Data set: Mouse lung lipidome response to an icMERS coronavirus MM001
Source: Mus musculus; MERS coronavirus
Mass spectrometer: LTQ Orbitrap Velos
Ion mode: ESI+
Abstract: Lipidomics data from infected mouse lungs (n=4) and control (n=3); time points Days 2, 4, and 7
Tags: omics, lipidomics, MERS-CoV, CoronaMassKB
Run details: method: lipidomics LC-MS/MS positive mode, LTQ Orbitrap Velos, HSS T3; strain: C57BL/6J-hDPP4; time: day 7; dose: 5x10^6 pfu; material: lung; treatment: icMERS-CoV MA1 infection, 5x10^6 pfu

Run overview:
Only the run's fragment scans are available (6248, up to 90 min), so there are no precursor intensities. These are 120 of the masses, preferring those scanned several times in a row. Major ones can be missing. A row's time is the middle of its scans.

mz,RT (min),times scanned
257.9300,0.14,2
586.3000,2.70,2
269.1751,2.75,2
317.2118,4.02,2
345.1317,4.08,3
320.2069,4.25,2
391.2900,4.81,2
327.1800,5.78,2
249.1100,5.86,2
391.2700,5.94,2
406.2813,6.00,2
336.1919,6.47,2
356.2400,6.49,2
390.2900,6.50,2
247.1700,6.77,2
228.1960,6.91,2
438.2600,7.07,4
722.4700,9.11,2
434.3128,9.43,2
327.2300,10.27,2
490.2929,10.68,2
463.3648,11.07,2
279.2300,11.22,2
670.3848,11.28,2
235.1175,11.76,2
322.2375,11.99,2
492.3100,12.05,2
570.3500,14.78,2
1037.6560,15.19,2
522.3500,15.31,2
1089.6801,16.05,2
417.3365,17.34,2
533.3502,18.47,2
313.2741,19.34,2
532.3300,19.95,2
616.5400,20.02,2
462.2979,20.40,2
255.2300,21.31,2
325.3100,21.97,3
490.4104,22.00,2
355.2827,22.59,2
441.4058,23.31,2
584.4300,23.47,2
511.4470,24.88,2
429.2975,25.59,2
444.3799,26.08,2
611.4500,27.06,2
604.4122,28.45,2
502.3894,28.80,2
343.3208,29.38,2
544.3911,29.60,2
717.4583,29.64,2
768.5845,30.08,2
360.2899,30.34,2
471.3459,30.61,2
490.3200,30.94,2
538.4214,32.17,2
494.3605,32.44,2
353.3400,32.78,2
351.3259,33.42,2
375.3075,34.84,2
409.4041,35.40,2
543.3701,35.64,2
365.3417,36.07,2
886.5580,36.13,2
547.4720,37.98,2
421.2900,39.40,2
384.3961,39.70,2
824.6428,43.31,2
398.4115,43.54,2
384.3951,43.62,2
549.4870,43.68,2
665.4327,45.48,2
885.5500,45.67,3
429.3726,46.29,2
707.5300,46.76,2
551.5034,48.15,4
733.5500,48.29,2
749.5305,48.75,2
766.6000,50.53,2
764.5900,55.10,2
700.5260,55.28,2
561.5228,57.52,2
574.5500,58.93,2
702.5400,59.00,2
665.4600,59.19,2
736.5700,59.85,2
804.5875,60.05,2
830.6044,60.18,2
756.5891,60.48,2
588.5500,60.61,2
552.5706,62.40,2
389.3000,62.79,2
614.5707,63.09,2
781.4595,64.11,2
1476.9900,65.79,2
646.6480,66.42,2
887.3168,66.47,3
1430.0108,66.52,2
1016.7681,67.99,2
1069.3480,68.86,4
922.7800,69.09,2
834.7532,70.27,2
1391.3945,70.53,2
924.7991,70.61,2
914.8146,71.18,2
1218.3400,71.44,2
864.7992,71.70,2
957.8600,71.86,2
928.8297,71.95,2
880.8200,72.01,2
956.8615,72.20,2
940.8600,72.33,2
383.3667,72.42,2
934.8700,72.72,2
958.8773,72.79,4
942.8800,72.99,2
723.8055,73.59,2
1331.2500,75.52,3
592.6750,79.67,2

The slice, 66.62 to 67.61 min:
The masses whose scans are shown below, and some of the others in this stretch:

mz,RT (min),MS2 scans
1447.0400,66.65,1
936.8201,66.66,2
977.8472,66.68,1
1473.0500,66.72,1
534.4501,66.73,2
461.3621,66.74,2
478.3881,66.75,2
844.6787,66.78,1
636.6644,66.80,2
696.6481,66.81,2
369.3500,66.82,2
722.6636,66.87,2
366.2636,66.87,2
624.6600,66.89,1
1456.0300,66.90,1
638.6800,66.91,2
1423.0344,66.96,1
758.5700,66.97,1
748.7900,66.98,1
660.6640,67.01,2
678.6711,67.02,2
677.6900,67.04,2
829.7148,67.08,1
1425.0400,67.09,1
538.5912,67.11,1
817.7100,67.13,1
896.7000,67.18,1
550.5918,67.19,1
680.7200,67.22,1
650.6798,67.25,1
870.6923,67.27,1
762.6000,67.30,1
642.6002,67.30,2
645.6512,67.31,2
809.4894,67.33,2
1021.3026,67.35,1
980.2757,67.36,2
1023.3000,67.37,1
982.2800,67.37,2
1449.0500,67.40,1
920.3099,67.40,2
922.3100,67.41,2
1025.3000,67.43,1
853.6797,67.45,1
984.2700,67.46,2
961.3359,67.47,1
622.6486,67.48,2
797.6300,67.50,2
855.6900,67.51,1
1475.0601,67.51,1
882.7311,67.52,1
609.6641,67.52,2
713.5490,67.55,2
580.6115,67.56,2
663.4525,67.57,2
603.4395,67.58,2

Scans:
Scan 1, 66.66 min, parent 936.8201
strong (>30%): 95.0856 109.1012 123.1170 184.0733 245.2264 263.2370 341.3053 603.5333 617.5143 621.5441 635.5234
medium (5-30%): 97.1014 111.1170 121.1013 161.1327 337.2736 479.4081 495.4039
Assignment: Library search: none. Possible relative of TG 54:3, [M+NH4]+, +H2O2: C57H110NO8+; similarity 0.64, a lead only. No confident formula. By mass alone: 161.1327 C12H17+, 123.1170 C9H15+, 121.1013 C9H13+, 111.1170 C8H15+, 109.1012 C8H13+, 97.1014 C7H13+, 95.0856 C7H11+.

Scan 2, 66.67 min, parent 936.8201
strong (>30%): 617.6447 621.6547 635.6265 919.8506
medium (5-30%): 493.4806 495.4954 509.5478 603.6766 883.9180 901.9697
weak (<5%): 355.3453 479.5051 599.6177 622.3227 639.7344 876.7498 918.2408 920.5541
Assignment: Best ion formula, uncertain: C57H110NO8+. Confidence 0.56.
Annotated peaks: 493.4806 C36H61+ | 495.4954 C36H63+ | 603.6766 C43H87+ | 621.6547 C42H85O2+

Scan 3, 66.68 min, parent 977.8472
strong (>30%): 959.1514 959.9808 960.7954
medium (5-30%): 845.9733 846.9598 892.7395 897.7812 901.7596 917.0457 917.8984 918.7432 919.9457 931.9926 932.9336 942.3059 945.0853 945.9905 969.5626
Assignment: The ion is C59H113N2O8+. This ion alone may not settle the call.

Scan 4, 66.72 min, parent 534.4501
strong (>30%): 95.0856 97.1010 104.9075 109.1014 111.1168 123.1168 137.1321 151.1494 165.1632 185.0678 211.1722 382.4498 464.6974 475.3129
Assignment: Best ion formula, uncertain: C33H60NO4+. A better scan would help confirm this. Confidence 0.69.
Annotated peaks: 95.0856 C7H11+ | 97.1010 C7H13+ | 109.1014 C8H13+ | 111.1168 C8H15+ | 123.1168 C9H15+ | 137.1321 C10H17+ | 151.1494 C11H19+ | 165.1632 C12H21+ | 185.0678 C8H11NO4+•

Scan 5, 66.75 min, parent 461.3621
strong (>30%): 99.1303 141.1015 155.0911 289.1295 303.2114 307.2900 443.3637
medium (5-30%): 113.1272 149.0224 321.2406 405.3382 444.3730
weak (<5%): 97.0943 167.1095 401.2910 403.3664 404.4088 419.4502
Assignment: The ion is C29H49O4+. A better scan would help confirm this. Much of the strong signal is not assigned to this ion.

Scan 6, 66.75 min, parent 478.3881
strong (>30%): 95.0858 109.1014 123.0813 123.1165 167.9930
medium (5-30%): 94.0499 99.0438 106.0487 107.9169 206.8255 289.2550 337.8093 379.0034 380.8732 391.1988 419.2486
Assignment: Best ion formula, uncertain: C29H52NO4+.

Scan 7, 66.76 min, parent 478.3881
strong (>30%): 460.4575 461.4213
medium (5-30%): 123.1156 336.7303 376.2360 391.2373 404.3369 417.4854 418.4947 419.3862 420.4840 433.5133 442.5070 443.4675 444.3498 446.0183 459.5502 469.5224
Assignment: The ion is C29H52NO4+. This ion alone may not settle the call.

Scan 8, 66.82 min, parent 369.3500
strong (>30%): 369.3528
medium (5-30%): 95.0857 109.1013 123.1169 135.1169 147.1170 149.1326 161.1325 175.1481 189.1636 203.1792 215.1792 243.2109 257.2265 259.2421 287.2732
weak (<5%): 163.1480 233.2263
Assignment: The ion is C27H45+. Confidence 1.00. Likely class: Steroids and steroid derivatives.
Annotated peaks: 95.0857 C7H11+ | 109.1013 C8H13+ | 123.1169 C9H15+ | 135.1169 C10H15+ | 147.1170 C11H15+ | 149.1326 C11H17+ | 161.1325 C12H17+ | 163.1480 C12H19+ | 175.1481 C13H19+ (loss of C14H26) | 189.1636 C14H21+ (loss of C13H24) | 203.1792 C15H23+ (loss of C12H22) | 215.1792 C16H23+ (loss of C11H22) | 233.2263 C17H29+ (loss of C10H16) | 243.2109 C18H27+ (loss of C9H18) | 257.2265 C19H29+ (loss of C8H16) | 259.2421 C19H31+ (loss of C8H14) | 287.2732 C21H35+ (loss of C6H10) | 369.3528 precursor

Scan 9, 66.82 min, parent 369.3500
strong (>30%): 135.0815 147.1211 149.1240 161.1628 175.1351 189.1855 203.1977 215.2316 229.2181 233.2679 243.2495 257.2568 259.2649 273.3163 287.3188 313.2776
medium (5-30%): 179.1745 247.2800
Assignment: The ion is C27H45+. A better scan would help confirm this. Much of the strong signal is not assigned to this ion.

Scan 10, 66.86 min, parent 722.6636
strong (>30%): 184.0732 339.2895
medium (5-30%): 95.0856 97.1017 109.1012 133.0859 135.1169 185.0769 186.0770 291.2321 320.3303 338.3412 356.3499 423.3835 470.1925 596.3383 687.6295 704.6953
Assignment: Lipid: DG 18:1_24:1 (C45H84O5, [M+NH4]+). Double-bond positions are not determined.
Annotated peaks: 95.0856 C7H11+ | 97.1017 C7H13+ | 109.1012 C8H13+ | 135.1169 C10H15+ | 291.2321 C19H31O2+ | 320.3303 C22H42N+ | 338.3412 C22H44NO+ | 339.2895 C21H39O3+ | 356.3499 C22H46NO2+ | 423.3835 C27H51O3+ | 687.6295 C45H83O4+ (loss of H2O + NH3)

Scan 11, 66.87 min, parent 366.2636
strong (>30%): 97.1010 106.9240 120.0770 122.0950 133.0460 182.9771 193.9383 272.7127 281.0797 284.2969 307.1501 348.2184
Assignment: Best ion formula, uncertain: C21H36NO4+.

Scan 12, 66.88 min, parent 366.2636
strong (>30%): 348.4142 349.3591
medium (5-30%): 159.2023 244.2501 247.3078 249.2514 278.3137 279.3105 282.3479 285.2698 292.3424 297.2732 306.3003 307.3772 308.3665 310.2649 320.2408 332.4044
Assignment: Best ion formula, uncertain: C21H36NO4+. Much of the strong signal is not assigned to this ion.

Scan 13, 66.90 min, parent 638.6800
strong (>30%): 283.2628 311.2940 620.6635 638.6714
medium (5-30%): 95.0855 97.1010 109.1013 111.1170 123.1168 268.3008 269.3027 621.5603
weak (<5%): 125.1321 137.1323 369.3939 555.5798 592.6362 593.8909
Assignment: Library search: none. No confident formula. By mass alone: 137.1323 C10H17+, 123.1168 C9H15+, 111.1170 C8H15+, 109.1013 C8H13+, 97.1010 C7H13+, 95.0855 C7H11+.

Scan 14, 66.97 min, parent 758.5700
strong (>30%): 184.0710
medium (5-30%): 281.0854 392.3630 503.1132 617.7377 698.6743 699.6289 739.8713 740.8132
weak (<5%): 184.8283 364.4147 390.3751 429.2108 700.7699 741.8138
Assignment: The ion is C42H81NO8P+.

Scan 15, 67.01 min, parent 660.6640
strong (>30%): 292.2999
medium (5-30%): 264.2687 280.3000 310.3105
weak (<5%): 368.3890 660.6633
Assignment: The ion is C44H86NO2+. Confidence 1.00. Likely class: Sphingolipids.
Annotated peaks: 264.2687 C18H34N+ | 280.3000 C19H38N+ | 292.2999 C20H38N+ | 310.3105 C20H40NO+ | 660.6633 precursor

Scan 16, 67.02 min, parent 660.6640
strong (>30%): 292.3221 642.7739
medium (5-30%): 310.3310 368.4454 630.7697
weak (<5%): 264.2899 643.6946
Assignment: The ion is C44H86NO2+. A better scan would help confirm this. Much of the strong signal is not assigned to this ion.

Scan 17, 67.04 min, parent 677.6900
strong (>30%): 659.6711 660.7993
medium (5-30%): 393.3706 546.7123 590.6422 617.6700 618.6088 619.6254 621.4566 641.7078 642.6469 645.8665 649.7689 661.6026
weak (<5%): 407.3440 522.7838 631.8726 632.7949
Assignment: Best ion formula, uncertain: C44H89N2O2+. This ion alone may not settle the call.

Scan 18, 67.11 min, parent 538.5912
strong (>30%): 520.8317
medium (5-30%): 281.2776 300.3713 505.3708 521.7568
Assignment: Best ion formula, uncertain: C36H76NO+.

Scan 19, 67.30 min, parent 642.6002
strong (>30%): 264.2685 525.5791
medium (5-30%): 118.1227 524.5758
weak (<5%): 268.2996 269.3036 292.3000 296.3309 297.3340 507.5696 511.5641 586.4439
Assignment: Best ion formula, uncertain: C39H80NO5+. A better scan would help confirm this.

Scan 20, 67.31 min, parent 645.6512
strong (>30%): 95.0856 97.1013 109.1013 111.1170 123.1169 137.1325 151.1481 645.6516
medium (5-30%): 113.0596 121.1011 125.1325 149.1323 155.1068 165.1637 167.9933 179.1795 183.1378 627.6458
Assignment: Best ion formula, uncertain: C44H85O2+. Confidence 0.64.
Annotated peaks: 95.0856 C7H11+ | 97.1013 C7H13+ | 109.1013 C8H13+ | 111.1170 C8H15+ | 113.0596 C6H9O2+ | 121.1011 C9H13+ | 123.1169 C9H15+ | 125.1325 C9H17+ | 137.1325 C10H17+ | 149.1323 C11H17+ | 151.1481 C11H19+ | 155.1068 C9H15O2+ | 165.1637 C12H21+ | 179.1795 C13H23+ | 183.1378 C11H19O2+ | 627.6458 C44H83O+ (loss of H2O) | 645.6516 precursor

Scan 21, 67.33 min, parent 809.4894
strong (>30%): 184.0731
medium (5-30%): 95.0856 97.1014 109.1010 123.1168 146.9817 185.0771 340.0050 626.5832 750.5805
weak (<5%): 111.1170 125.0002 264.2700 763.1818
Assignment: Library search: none. No confident formula. By mass alone: 123.1168 C9H15+, 109.1010 C8H13+, 97.1014 C7H13+, 95.0856 C7H11+.

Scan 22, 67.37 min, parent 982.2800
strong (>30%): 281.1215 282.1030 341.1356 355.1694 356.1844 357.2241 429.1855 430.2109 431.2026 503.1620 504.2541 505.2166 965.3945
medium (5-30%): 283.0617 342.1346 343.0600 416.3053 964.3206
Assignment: Best ion formula, uncertain: C43H52NO25+. Confidence 0.58.
Annotated peaks: 281.1215 C11H21O8+ | 282.1030 C21H14O+• | 283.0617 C16H11O5+ | 342.1346 C19H20NO5+ | 343.0600 C21H11O5+ | 355.1694 C25H23O2+ | 356.1844 C21H26NO4+ | 357.2241 C26H29O+ | 416.3053 C30H40O+• | 429.1855 C31H25O2+ | 430.2109 C28H30O4+• | 431.2026 C31H27O2+ | 504.2541 C34H34NO3+

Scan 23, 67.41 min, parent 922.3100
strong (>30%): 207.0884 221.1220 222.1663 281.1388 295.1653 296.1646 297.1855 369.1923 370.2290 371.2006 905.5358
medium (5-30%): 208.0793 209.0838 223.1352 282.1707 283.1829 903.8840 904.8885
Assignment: Likely siloxane background ion. A better scan would help confirm this. Confidence 0.93.

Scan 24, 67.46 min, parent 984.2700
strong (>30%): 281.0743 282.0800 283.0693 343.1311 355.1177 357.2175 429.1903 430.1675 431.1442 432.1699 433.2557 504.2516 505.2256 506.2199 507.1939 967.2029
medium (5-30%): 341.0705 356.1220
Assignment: Likely siloxane background ion. A better scan would help confirm this. Confidence 0.93.

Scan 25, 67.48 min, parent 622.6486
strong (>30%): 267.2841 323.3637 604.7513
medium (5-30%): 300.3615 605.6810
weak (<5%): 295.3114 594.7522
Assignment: Best ion formula, uncertain: C41H84NO2+. A better scan would help confirm this. Much of the strong signal is not assigned to this ion.

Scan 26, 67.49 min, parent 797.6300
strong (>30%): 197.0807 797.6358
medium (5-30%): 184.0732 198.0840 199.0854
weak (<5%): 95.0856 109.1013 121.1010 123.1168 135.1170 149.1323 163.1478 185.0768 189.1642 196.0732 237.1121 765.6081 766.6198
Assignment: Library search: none. No confident formula. By mass alone: 123.1168 C9H15+, 109.1013 C8H13+.

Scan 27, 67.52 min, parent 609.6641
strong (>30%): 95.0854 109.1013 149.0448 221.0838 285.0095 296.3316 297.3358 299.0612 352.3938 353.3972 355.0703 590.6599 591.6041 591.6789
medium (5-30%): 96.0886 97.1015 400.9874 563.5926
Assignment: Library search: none. No confident formula. By mass alone: 109.1013 C8H13+, 97.1015 C7H13+, 95.0854 C7H11+.

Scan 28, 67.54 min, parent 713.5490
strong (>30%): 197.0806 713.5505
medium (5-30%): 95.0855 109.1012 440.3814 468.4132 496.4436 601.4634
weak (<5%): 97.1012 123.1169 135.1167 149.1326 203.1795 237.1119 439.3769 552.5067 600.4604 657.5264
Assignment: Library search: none. No confident formula. By mass alone: 109.1012 C8H13+, 95.0855 C7H11+.

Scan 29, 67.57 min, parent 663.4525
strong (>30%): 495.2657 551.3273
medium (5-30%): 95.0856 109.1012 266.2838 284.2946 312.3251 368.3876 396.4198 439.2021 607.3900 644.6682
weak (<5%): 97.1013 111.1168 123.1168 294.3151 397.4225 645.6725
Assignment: [M+H]+ of C42H63O4P, probably Tris(2,4-di-tert-butylphenyl)phosphate, CC(C)(C)c1ccc(OP(=O)(Oc2ccc(C(C)(C)C)cc2C(C)(C)C)Oc2ccc(C(C)(C)C)cc2C(C)(C)C)c(C(C)(C)C)c1. Confidence 0.77. Likely class: Organic phosphoric acids and derivatives.
Candidates for C42H63O4P [M+H]+, with the chance of each: Tris(2,4-di-tert-butylphenyl)phosphate, CC(C)(C)c1ccc(OP(=O)(Oc2ccc(C(C)(C)C)cc2C(C)(C)C)Oc2ccc(C(C)(C)C)cc2C(C)(C)C)c(C(C)(C)C)c1: 77% | tris(3,5-ditert-butylphenyl) phosphate, CC(C)(C)c1cc(OP(=O)(Oc2cc(C(C)(C)C)cc(C(C)(C)C)c2)Oc2cc(C(C)(C)C)cc(C(C)(C)C)c2)cc(C(C)(C)C)c1: 4% | not listed: 19%
Annotated peaks: 95.0856 C7H11+ | 109.1012 C8H13+ | 123.1168 C9H15+ | 439.2021 C26H32O4P+ | 495.2657 C30H40O4P+ (loss of C12H24) | 551.3273 C34H48O4P+ (loss of C8H16) | 607.3900 C38H56O4P+ (loss of C4H8)

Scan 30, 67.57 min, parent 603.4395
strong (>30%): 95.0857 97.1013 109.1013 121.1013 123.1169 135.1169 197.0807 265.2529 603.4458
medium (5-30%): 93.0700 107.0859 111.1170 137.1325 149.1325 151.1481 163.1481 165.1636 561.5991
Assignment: Best ion formula, uncertain: C40H59O4+. Confidence 0.59.
Annotated peaks: 93.0700 C7H9+ | 95.0857 C7H11+ | 97.1013 C7H13+ | 107.0859 C8H11+ | 109.1013 C8H13+ | 111.1170 C8H15+ | 121.1013 C9H13+ | 123.1169 C9H15+ | 135.1169 C10H15+ | 137.1325 C10H17+ | 149.1325 C11H17+ | 151.1481 C11H19+ | 163.1481 C12H19+ | 165.1636 C12H21+ | 197.0807 C10H13O4+ | 265.2529 C18H33O+ | 603.4458 precursor

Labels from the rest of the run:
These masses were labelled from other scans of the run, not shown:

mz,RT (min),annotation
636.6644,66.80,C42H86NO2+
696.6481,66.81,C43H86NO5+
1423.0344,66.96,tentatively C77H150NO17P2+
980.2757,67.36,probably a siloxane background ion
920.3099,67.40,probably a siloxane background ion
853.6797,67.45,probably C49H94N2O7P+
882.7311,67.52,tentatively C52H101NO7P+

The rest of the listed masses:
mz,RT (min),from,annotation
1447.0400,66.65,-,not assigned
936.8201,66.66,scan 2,tentatively C57H110NO8+
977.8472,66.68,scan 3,probably C59H113N2O8+
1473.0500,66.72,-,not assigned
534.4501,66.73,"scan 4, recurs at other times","tentatively C33H60NO4+ (perhaps background, or a peak's tail)"
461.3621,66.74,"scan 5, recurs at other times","probably C29H49O4+ (the spectrum may be mixed) (perhaps background, or a peak's tail)"
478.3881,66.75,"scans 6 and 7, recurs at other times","tentatively C29H52NO4+ (perhaps background, or a peak's tail)"
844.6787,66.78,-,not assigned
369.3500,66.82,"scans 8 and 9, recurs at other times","C27H45+ (perhaps background, or a peak's tail)"
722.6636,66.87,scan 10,"DG 18:1_24:1, C45H84O5 [M+NH4]+"
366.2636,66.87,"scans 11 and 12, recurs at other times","tentatively C21H36NO4+ (perhaps background, or a peak's tail)"
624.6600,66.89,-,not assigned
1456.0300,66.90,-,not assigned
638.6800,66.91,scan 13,not assigned
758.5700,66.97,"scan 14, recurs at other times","probably C42H81NO8P+ (perhaps background, or a peak's tail)"
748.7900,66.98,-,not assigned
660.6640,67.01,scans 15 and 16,C44H86NO2+
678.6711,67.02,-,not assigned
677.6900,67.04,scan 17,tentatively C44H89N2O2+
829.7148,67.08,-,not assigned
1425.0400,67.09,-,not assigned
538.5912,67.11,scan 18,tentatively C36H76NO+
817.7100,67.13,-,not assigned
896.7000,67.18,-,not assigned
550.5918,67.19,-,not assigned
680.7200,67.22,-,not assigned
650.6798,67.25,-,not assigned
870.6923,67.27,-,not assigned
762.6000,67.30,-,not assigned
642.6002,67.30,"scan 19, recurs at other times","tentatively C39H80NO5+ (perhaps background, or a peak's tail)"
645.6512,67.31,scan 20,tentatively C44H85O2+
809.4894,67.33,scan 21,not assigned
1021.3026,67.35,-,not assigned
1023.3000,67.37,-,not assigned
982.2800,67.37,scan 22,tentatively C43H52NO25+
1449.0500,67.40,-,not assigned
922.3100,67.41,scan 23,probably a siloxane background ion
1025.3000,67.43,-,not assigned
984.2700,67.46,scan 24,probably a siloxane background ion
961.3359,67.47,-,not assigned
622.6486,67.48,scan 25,tentatively C41H84NO2+ (the spectrum may be mixed)
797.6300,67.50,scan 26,not assigned
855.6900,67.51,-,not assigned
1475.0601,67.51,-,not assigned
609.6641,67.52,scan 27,not assigned
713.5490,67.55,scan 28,not assigned
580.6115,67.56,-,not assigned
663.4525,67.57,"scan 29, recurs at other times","likely Tris(2,4-di-tert-butylphenyl)phosphate, C42H63O4P [M+H]+, usually a lab contaminant (perhaps background, or a peak's tail)"
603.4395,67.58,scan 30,tentatively C40H59O4+